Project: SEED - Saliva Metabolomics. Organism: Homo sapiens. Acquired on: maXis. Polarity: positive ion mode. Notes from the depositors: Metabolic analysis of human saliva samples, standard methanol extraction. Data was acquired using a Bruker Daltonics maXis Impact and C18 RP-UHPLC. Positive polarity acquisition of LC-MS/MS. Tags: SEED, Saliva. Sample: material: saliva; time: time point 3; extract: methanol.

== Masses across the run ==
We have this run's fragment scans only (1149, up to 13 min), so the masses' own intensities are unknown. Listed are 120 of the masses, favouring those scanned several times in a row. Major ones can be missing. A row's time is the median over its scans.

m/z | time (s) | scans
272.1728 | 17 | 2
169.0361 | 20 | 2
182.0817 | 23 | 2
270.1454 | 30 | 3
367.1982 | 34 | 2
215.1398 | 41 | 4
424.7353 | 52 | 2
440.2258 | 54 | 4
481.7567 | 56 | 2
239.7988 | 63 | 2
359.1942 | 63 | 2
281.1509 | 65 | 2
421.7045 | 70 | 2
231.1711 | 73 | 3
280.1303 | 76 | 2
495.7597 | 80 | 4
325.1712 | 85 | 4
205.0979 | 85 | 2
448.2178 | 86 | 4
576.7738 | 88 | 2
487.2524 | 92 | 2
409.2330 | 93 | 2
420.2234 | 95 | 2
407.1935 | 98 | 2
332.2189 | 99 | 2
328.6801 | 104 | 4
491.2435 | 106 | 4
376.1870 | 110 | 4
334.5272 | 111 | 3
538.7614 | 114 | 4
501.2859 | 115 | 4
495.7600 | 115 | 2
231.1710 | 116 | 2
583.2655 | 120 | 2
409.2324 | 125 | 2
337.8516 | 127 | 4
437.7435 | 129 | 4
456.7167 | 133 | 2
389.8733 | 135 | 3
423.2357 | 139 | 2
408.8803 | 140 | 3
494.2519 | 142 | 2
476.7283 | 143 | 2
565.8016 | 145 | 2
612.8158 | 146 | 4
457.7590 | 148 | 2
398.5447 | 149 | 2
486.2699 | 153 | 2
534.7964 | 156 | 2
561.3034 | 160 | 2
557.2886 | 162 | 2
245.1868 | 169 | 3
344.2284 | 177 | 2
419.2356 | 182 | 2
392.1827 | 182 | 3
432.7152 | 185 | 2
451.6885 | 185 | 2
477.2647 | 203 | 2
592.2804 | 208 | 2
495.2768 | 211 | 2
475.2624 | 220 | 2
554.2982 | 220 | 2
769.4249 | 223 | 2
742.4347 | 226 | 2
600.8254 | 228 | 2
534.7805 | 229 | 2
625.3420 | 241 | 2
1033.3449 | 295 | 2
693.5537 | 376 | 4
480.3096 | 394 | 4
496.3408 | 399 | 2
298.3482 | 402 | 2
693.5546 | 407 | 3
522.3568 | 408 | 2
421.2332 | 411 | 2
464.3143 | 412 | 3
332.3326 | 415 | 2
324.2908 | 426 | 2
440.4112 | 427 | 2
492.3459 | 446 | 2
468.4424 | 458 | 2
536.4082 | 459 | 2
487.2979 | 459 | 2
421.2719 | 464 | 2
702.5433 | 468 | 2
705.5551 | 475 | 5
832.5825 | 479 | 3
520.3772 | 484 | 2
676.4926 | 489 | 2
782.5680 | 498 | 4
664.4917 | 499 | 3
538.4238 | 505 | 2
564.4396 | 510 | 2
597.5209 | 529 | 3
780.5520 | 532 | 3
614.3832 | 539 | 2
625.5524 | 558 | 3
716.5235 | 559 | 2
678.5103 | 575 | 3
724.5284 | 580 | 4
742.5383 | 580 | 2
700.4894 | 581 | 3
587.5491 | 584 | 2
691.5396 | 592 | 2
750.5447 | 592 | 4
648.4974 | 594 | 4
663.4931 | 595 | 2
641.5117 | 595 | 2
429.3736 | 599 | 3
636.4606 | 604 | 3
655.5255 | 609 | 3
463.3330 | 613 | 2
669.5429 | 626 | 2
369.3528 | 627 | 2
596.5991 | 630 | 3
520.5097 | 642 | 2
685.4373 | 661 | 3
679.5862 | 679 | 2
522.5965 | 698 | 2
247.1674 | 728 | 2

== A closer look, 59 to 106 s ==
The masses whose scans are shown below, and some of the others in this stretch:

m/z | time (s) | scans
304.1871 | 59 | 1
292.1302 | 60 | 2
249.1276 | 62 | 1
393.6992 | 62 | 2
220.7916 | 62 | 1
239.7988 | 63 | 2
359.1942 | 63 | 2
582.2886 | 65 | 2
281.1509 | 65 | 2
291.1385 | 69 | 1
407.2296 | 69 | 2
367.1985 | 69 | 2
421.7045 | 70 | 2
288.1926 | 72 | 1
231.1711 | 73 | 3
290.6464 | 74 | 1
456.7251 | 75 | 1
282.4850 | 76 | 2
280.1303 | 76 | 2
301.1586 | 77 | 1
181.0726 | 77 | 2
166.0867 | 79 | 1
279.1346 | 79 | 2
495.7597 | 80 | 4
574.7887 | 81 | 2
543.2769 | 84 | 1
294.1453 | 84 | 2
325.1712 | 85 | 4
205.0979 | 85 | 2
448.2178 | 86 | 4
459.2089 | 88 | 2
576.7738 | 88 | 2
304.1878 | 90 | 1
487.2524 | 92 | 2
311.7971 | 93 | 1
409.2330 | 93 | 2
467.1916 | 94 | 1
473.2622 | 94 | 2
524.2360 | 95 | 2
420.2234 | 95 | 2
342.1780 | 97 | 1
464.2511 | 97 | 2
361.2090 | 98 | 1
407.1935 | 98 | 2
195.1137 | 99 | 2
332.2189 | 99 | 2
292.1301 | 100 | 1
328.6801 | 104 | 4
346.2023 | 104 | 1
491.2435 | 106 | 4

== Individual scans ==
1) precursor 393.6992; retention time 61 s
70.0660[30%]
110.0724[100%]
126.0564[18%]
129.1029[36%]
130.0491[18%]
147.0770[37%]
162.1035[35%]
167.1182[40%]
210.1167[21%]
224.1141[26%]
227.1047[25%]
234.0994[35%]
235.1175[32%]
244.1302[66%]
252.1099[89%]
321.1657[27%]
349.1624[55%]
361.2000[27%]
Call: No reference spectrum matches. Formula: undetermined. Fragments with one fitting formula: 147.0770 C5H11N2O3+, 129.1029 C6H13N2O+, 70.0660 C4H8N+. Possible markers: 70.0660 (proline immonium).

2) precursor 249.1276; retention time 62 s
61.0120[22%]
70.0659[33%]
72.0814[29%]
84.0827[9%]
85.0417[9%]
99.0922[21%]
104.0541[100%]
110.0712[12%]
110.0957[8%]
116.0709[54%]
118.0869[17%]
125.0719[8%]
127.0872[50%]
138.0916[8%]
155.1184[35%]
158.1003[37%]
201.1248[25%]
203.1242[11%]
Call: Tentatively met-val, CSCCC(N)C(=O)NC(C(=O)O)C(C)C or a related isomer (C10H20N2O3S, [M+H]+).
Annotated peaks: 70.0659: C4H8N+; 72.0814: C4H10N+; 99.0922: C5H11N2+; 104.0541: C4H10NS+; 116.0709: C5H10NO2+; 118.0869: C5H12NO2+; 125.0719: C6H9N2O+; 127.0872: C6H11N2O+; 138.0916: C8H12NO+; 155.1184: C8H15N2O+ loss of C2H6O2S; 158.1003: C8H16NS+ loss of C2H5NO3; 201.1248: C9H17N2O3+ loss of CH4S
Structure candidates for C10H20N2O3S [M+H]+, most likely first: met-val, CSCCC(N)C(=O)NC(C(=O)O)C(C)C (33%); none of these (67%)

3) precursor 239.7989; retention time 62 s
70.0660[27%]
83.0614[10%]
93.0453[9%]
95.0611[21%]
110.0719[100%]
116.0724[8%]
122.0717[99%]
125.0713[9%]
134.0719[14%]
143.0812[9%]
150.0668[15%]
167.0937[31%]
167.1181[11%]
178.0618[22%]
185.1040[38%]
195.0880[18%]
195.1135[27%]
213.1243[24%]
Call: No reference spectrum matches. Formula: undetermined.

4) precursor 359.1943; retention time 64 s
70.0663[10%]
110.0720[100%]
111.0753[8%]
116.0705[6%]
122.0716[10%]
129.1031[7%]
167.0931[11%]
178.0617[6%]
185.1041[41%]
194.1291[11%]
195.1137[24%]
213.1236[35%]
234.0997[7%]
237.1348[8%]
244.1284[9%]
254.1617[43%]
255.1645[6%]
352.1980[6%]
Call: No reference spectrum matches. Formula: undetermined. Fragments with one fitting formula: 129.1031 C6H13N2O+, 122.0716 C6H8N3+, 116.0705 C5H10NO2+.

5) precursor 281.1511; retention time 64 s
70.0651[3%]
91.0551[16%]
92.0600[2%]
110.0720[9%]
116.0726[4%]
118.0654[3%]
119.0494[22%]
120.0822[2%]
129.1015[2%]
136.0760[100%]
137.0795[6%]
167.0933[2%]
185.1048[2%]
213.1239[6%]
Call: [M+H]+ of C14H20N2O4. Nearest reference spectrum Tyrosyl-Valine, C(NC(=O)C(N)Cc1ccc(O)cc1)(C(=O)O)C(C)C; the fit is partial, so an isomer is as likely.
Annotated peaks: 91.0551: C7H7+; 118.0654: C8H8N+; 119.0494: C8H7O+; 120.0822: C8H10N+; 136.0760: C8H10NO+

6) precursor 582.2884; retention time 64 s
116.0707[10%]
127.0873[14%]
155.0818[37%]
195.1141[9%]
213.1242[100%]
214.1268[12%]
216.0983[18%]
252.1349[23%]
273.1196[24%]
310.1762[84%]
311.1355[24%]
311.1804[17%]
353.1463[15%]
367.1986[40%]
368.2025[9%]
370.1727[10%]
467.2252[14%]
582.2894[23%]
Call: C25H40N7O9+; most likely C25H39N7O9 as [M+H]+. No structure assigned.
Annotated peaks: 116.0707: C5H10NO2+; 127.0873: C6H11N2O+; 155.0818: C7H11N2O2+; 195.1141: C10H15N2O2+; 213.1242: C10H17N2O3+; 216.0983: C8H14N3O4+; 252.1349: C12H18N3O3+; 353.1463: C15H21N4O6+; 370.1727: C15H24N5O6+; 467.2252: C20H31N6O7+; 582.2894: C25H40N7O9+ precursor
Structure candidates for C25H39N7O9 [M+H]+, most likely first: NC(=O)CCC(NC(=O)C(N)CO)C(=O)NCC(=O)N1CCCC1C(=O)N1CCCC1C(=O)N1CCCC1C(=O)O (in silico) (22%); none of these (78%)

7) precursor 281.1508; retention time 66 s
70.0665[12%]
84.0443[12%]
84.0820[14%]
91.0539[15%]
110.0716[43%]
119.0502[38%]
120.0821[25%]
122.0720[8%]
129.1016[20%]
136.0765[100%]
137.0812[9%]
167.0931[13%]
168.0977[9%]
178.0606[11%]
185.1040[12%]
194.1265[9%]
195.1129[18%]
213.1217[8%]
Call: Tentatively Tyrosyl-Valine, CC(C)C(NC(=O)C(N)Cc1ccc(O)cc1)C(=O)O or a related isomer (C14H20N2O4, [M+H]+).
Annotated peaks: 84.0443: C4H6NO+; 84.0820: C5H10N+; 91.0539: C7H7+; 119.0502: C8H7O+; 120.0821: C8H10N+; 136.0765: C8H10NO+; 195.1129: C10H15N2O2+ loss of C4H6O2
Structure candidates for C14H20N2O4 [M+H]+, most likely first: Tyrosyl-Valine, CC(C)C(NC(=O)C(N)Cc1ccc(O)cc1)C(=O)O (24%); none of these (76%)

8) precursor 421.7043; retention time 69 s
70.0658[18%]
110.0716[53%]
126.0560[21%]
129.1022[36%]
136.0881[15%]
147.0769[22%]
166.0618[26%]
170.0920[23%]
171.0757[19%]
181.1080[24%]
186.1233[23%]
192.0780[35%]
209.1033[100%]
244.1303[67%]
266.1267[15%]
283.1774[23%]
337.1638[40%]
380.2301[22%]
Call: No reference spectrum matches. Formula: undetermined. Fragments with one fitting formula: 147.0769 C5H11N2O3+, 126.0560 C6H8NO2+, 110.0716 C5H8N3+, 70.0658 C4H8N+. Possible markers: 110.0716 (histidine immonium), 70.0658 (proline immonium).

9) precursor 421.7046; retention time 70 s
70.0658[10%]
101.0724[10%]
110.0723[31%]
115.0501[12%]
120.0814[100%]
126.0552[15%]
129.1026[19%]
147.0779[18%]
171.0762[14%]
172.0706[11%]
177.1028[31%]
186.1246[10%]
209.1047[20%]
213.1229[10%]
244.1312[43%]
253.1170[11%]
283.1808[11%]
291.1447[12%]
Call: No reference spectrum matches. Formula: undetermined. Fragments with one fitting formula: 120.0814 C8H10N+, 115.0501 C4H7N2O2+, 70.0658 C4H8N+. Possible markers: 120.0814 (phenylalanine immonium).

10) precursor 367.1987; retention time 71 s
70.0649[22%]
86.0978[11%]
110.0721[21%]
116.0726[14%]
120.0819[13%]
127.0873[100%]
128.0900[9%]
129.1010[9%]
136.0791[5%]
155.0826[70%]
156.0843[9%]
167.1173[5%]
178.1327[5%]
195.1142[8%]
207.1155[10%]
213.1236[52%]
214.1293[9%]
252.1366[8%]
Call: Tentatively NCC(=O)N1CCCC1C(=O)N1CCCC1C(=O)N1CCCC1C(=O)O or a related isomer (C17H26N4O5, [M+H]+).
Annotated peaks: 70.0649: C4H8N+; 110.0721: C5H8N3+; 120.0819: C8H10N+; 127.0873: C6H11N2O+; 155.0826: C7H11N2O2+; 195.1142: C10H15N2O2+; 213.1236: C10H17N2O3+

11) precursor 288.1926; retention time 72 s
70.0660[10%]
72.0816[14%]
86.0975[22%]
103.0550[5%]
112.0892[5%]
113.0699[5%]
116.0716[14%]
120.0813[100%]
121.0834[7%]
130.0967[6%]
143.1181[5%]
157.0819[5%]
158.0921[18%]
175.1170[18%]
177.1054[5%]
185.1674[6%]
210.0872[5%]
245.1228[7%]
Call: Best ion formula, uncertain: C13H26N3O4+. This spectrum alone may not be enough to confirm it.
Annotated peaks: 70.0660: C4H8N+; 72.0816: C4H10N+; 86.0975: C5H12N+; 103.0550: C8H7+; 116.0716: C5H10NO2+; 120.0813: C8H10N+; 143.1181: C7H15N2O+

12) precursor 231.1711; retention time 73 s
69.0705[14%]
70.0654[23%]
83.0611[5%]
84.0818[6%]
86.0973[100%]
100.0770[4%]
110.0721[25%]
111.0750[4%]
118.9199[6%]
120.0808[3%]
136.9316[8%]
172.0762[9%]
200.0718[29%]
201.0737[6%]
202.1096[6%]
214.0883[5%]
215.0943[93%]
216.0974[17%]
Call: Composition C11H23N2O3+; not identified further. A better scan would help confirm this.

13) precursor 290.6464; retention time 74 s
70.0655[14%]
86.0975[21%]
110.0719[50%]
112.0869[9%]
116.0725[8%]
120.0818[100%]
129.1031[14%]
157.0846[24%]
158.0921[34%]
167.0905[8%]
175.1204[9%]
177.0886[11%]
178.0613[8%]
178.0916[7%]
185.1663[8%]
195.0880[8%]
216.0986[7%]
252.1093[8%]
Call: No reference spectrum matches. Formula: undetermined. Fragments with one fitting formula: 86.0975 C5H12N+, 70.0655 C4H8N+. Possible markers: 86.0975 (leucine or isoleucine immonium).

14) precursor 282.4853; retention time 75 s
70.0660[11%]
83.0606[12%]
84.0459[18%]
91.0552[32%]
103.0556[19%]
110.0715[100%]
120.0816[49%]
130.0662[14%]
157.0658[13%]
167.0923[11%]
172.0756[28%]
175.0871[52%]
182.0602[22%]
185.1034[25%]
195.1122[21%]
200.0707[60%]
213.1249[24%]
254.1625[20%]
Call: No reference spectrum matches. Formula: undetermined. Fragments with one fitting formula: 70.0660 C4H8N+.

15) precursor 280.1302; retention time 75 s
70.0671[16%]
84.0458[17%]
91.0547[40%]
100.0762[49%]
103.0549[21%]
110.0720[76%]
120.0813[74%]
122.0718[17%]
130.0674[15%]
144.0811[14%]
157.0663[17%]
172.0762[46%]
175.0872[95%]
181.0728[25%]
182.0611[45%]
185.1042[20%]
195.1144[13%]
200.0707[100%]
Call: Likely asparaginyl-phenylalanine, NC(=O)CC(N)C(=O)NC(Cc1ccccc1)C(=O)O or a close isomer (C13H17N3O4, [M+H]+).
Annotated peaks: 84.0458: C4H6NO+; 91.0547: C7H7+; 100.0762: C5H10NO+; 103.0549: C8H7+; 110.0720: C5H8N3+; 120.0813: C8H10N+; 122.0718: C6H8N3+; 144.0811: C10H10N+; 157.0663: C11H9O+; 172.0762: C11H10NO+; 175.0872: C10H11N2O+; 182.0611: C12H8NO+; 195.1144: C10H15N2O2+ loss of C3H3NO2; 200.0707: C12H10NO2+

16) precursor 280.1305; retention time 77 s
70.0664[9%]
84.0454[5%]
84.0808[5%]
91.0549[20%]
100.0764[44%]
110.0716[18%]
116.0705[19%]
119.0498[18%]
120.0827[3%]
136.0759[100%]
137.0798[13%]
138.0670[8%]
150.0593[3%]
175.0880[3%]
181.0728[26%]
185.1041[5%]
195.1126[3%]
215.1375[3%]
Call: Best ion formula, uncertain: C13H18N3O4+.
Annotated peaks: 70.0664: C4H8N+; 84.0454: C4H6NO+; 84.0808: C5H10N+; 91.0549: C7H7+; 100.0764: C5H10NO+; 110.0716: C5H8N3+; 116.0705: C5H10NO2+; 119.0498: C8H7O+; 136.0759: C8H10NO+; 138.0670: C6H8N3O+

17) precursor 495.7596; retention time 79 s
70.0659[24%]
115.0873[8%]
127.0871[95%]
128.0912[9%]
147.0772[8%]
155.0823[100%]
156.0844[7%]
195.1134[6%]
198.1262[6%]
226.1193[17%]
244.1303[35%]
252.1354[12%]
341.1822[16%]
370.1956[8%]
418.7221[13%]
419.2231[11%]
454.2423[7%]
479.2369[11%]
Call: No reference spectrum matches. Formula: undetermined. Fragments with one fitting formula: 155.0823 C7H11N2O2+, 147.0772 C5H11N2O3+, 127.0871 C6H11N2O+, 115.0873 C5H11N2O+, 70.0659 C4H8N+. Possible markers: 70.0659 (proline immonium).

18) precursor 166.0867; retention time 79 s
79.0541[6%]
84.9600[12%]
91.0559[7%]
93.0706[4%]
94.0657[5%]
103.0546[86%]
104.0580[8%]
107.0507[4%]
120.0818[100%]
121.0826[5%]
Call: C9H11NO2, seen as [M+H]+. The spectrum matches Phenylalanine, NC(Cc1ccccc1)C(=O)O (MSI level 2). Isomers are not excluded.
Annotated peaks: 79.0541: C6H7+ (*c1ccccc1); 93.0706: C7H9+ (*Cc1ccccc1); 103.0546: C8H7+ loss of CH5NO2; 120.0818: C8H10N+ phenylalanine immonium

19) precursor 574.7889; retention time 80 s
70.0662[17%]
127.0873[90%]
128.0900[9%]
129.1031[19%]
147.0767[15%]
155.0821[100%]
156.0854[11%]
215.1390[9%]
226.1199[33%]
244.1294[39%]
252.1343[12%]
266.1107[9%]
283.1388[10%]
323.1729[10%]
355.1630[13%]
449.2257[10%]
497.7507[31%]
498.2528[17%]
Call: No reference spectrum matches. Formula: undetermined. Fragments with one fitting formula: 155.0821 C7H11N2O2+, 147.0767 C5H11N2O3+, 129.1031 C6H13N2O+, 127.0873 C6H11N2O+, 70.0662 C4H8N+. Possible markers: 70.0662 (proline immonium).

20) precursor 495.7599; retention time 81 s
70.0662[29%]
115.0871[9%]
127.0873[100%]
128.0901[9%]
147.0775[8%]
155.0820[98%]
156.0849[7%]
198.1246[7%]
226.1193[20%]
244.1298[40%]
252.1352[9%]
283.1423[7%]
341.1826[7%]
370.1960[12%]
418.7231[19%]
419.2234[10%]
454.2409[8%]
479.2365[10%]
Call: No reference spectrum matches. Formula: undetermined. Fragments with one fitting formula: 127.0873 C6H11N2O+, 115.0871 C5H11N2O+, 70.0662 C4H8N+. Possible markers: 70.0662 (proline immonium).

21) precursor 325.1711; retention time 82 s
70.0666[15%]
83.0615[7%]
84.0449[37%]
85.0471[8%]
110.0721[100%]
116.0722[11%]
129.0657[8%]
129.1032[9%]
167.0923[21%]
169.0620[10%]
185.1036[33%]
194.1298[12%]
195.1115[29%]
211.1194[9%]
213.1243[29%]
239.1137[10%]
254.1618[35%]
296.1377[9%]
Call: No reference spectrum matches. Formula: undetermined. Fragments with one fitting formula: 129.1032 C6H13N2O+, 129.0657 C5H9N2O2+, 84.0449 C4H6NO+, 83.0615 C4H7N2+. Possible markers: 84.0449 (glutamate or glutamine fragment).

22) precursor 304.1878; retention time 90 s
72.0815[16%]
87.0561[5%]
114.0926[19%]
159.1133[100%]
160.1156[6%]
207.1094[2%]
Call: Tentatively Ser-Val-Val, CC(C)C(NC(=O)C(NC(=O)C(N)CO)C(C)C)C(=O)O or a related isomer (C13H25N3O5, [M+H]+).
Annotated peaks: 72.0815: C4H10N+; 87.0561: C3H7N2O+; 114.0926: C6H12NO+; 159.1133: C7H15N2O2+

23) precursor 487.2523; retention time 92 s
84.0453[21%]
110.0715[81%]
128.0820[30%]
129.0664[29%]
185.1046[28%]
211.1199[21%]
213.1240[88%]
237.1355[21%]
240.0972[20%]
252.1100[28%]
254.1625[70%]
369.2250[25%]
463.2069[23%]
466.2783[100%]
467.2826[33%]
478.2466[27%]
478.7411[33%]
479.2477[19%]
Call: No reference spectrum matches. Formula: undetermined. Fragments with one fitting formula: 129.0664 C5H9N2O2+, 128.0820 C5H10N3O+, 110.0715 C5H8N3+, 84.0453 C4H6NO+. Possible markers: 110.0715 (histidine immonium), 84.0453 (glutamate or glutamine fragment).

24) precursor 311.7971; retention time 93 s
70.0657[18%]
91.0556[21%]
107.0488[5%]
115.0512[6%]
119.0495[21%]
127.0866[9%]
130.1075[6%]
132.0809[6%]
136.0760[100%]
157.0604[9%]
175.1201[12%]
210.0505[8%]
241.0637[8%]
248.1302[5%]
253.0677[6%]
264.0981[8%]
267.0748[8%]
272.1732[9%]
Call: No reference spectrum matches. Formula: undetermined. Fragments with one fitting formula: 70.0657 C4H8N+. Possible markers: 70.0657 (proline immonium).

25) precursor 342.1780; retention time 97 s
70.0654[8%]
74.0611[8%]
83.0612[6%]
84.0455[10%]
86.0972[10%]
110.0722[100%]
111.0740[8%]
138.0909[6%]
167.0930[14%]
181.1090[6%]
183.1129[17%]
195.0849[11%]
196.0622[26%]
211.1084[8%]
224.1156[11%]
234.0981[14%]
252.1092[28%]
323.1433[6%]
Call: Best ion formula, uncertain: C14H24N5O5+.
Annotated peaks: 70.0654: C4H8N+; 74.0611: C3H8NO+; 83.0612: C4H7N2+; 84.0455: C4H6NO+; 86.0972: C5H12N+; 110.0722: C5H8N3+; 181.1090: C8H13N4O+; 183.1129: C9H15N2O2+; 196.0622: C9H10NO4+; 211.1084: C10H15N2O3+; 224.1156: C9H14N5O2+; 252.1092: C10H14N5O3+ loss of C4H10O2
Structure candidates for C14H23N5O5 [M+H]+, most likely first: CC(C)C(NC(=O)C(CO)NC(=O)C(N)Cc1cnc[nH]1)C(=O)O (6%); CC(O)C(N)C(=O)NC(Cc1cnc[nH]1)C(=O)NC(C)(C)C(=O)O (in silico) (4%); none of these (90%)

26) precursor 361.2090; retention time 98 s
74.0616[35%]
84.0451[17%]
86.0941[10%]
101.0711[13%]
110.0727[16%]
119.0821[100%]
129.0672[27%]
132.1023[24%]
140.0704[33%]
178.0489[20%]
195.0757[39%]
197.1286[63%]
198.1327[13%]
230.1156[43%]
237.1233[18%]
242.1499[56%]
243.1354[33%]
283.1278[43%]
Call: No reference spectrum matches. Tentative formulas, best first: C15H29N4O6+, score 0.17. Fragments with one fitting formula: 119.0821 C4H11N2O2+, 101.0711 C4H9N2O+, 84.0451 C4H6NO+. Possible markers: 84.0451 (glutamate or glutamine fragment).

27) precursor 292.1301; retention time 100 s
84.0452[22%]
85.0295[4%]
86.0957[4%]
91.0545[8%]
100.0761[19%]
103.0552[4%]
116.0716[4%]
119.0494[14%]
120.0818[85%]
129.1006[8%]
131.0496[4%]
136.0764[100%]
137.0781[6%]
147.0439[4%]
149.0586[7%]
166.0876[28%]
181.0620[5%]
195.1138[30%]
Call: C14H18N3O4+; most likely C14H17N3O4 as [M+H]+. No structure assigned.
Annotated peaks: 84.0452: C4H6NO+; 85.0295: C4H5O2+; 91.0545: C7H7+; 100.0761: C5H10NO+; 103.0552: C8H7+; 119.0494: C8H7O+; 120.0818: C8H10N+; 131.0496: C9H7O+; 136.0764: C8H10NO+; 147.0439: C9H7O2+; 166.0876: C9H12NO2+; 181.0620: C8H9N2O3+; 195.1138: C10H15N2O2+ loss of C4H3NO2

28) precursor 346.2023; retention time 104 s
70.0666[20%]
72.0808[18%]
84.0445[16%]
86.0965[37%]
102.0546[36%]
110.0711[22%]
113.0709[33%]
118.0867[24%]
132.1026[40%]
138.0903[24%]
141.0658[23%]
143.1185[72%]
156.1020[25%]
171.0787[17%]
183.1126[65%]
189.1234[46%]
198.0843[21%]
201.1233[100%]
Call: Best ion formula, uncertain: C20H28NO4+. Much of the strong signal is not assigned to this ion.

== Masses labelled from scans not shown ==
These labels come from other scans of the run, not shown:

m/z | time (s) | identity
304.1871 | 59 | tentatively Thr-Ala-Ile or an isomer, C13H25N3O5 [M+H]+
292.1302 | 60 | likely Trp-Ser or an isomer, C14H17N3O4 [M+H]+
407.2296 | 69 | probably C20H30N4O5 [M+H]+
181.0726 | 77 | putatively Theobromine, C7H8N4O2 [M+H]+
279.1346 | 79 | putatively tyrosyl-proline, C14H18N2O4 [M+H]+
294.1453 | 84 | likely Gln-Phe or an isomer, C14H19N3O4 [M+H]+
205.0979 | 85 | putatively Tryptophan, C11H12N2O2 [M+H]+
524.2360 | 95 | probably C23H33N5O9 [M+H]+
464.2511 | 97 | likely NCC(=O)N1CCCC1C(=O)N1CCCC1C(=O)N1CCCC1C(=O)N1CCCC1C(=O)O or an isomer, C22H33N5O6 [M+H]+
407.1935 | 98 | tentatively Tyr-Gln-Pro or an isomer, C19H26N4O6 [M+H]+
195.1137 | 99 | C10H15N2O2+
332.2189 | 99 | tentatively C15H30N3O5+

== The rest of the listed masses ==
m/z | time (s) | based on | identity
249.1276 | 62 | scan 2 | tentatively met-val or an isomer, C10H20N2O3S [M+H]+
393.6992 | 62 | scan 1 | unknown
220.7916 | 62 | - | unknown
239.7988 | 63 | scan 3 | unknown
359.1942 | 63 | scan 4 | unknown
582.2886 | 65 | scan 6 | probably C25H39N7O9 [M+H]+
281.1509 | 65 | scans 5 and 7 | tentatively Tyrosyl-Valine or an isomer, C14H20N2O4 [M+H]+
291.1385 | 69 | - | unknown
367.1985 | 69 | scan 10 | tentatively NCC(=O)N1CCCC1C(=O)N1CCCC1C(=O)N1CCCC1C(=O)O or an isomer, C17H26N4O5 [M+H]+
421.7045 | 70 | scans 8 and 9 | unknown
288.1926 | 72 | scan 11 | tentatively C13H26N3O4+
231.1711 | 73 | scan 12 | probably C11H23N2O3+
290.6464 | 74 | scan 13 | unknown
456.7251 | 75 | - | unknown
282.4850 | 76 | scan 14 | unknown
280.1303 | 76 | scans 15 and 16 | likely asparaginyl-phenylalanine or an isomer, C13H17N3O4 [M+H]+
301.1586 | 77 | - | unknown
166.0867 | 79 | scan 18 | putatively Phenylalanine, C9H11NO2 [M+H]+
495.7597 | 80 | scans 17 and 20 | unknown
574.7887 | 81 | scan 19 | unknown
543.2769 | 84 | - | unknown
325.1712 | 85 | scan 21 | unknown
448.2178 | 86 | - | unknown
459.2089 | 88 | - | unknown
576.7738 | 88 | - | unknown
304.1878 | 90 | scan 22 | tentatively Ser-Val-Val or an isomer, C13H25N3O5 [M+H]+
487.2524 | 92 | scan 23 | unknown
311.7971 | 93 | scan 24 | unknown
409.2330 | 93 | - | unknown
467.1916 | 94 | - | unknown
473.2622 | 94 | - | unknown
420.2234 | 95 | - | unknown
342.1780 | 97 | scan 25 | tentatively C14H24N5O5+
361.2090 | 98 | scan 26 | unknown
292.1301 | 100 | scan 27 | probably C14H17N3O4 [M+H]+
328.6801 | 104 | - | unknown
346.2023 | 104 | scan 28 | tentatively C20H28NO4+ (the spectrum may be mixed)
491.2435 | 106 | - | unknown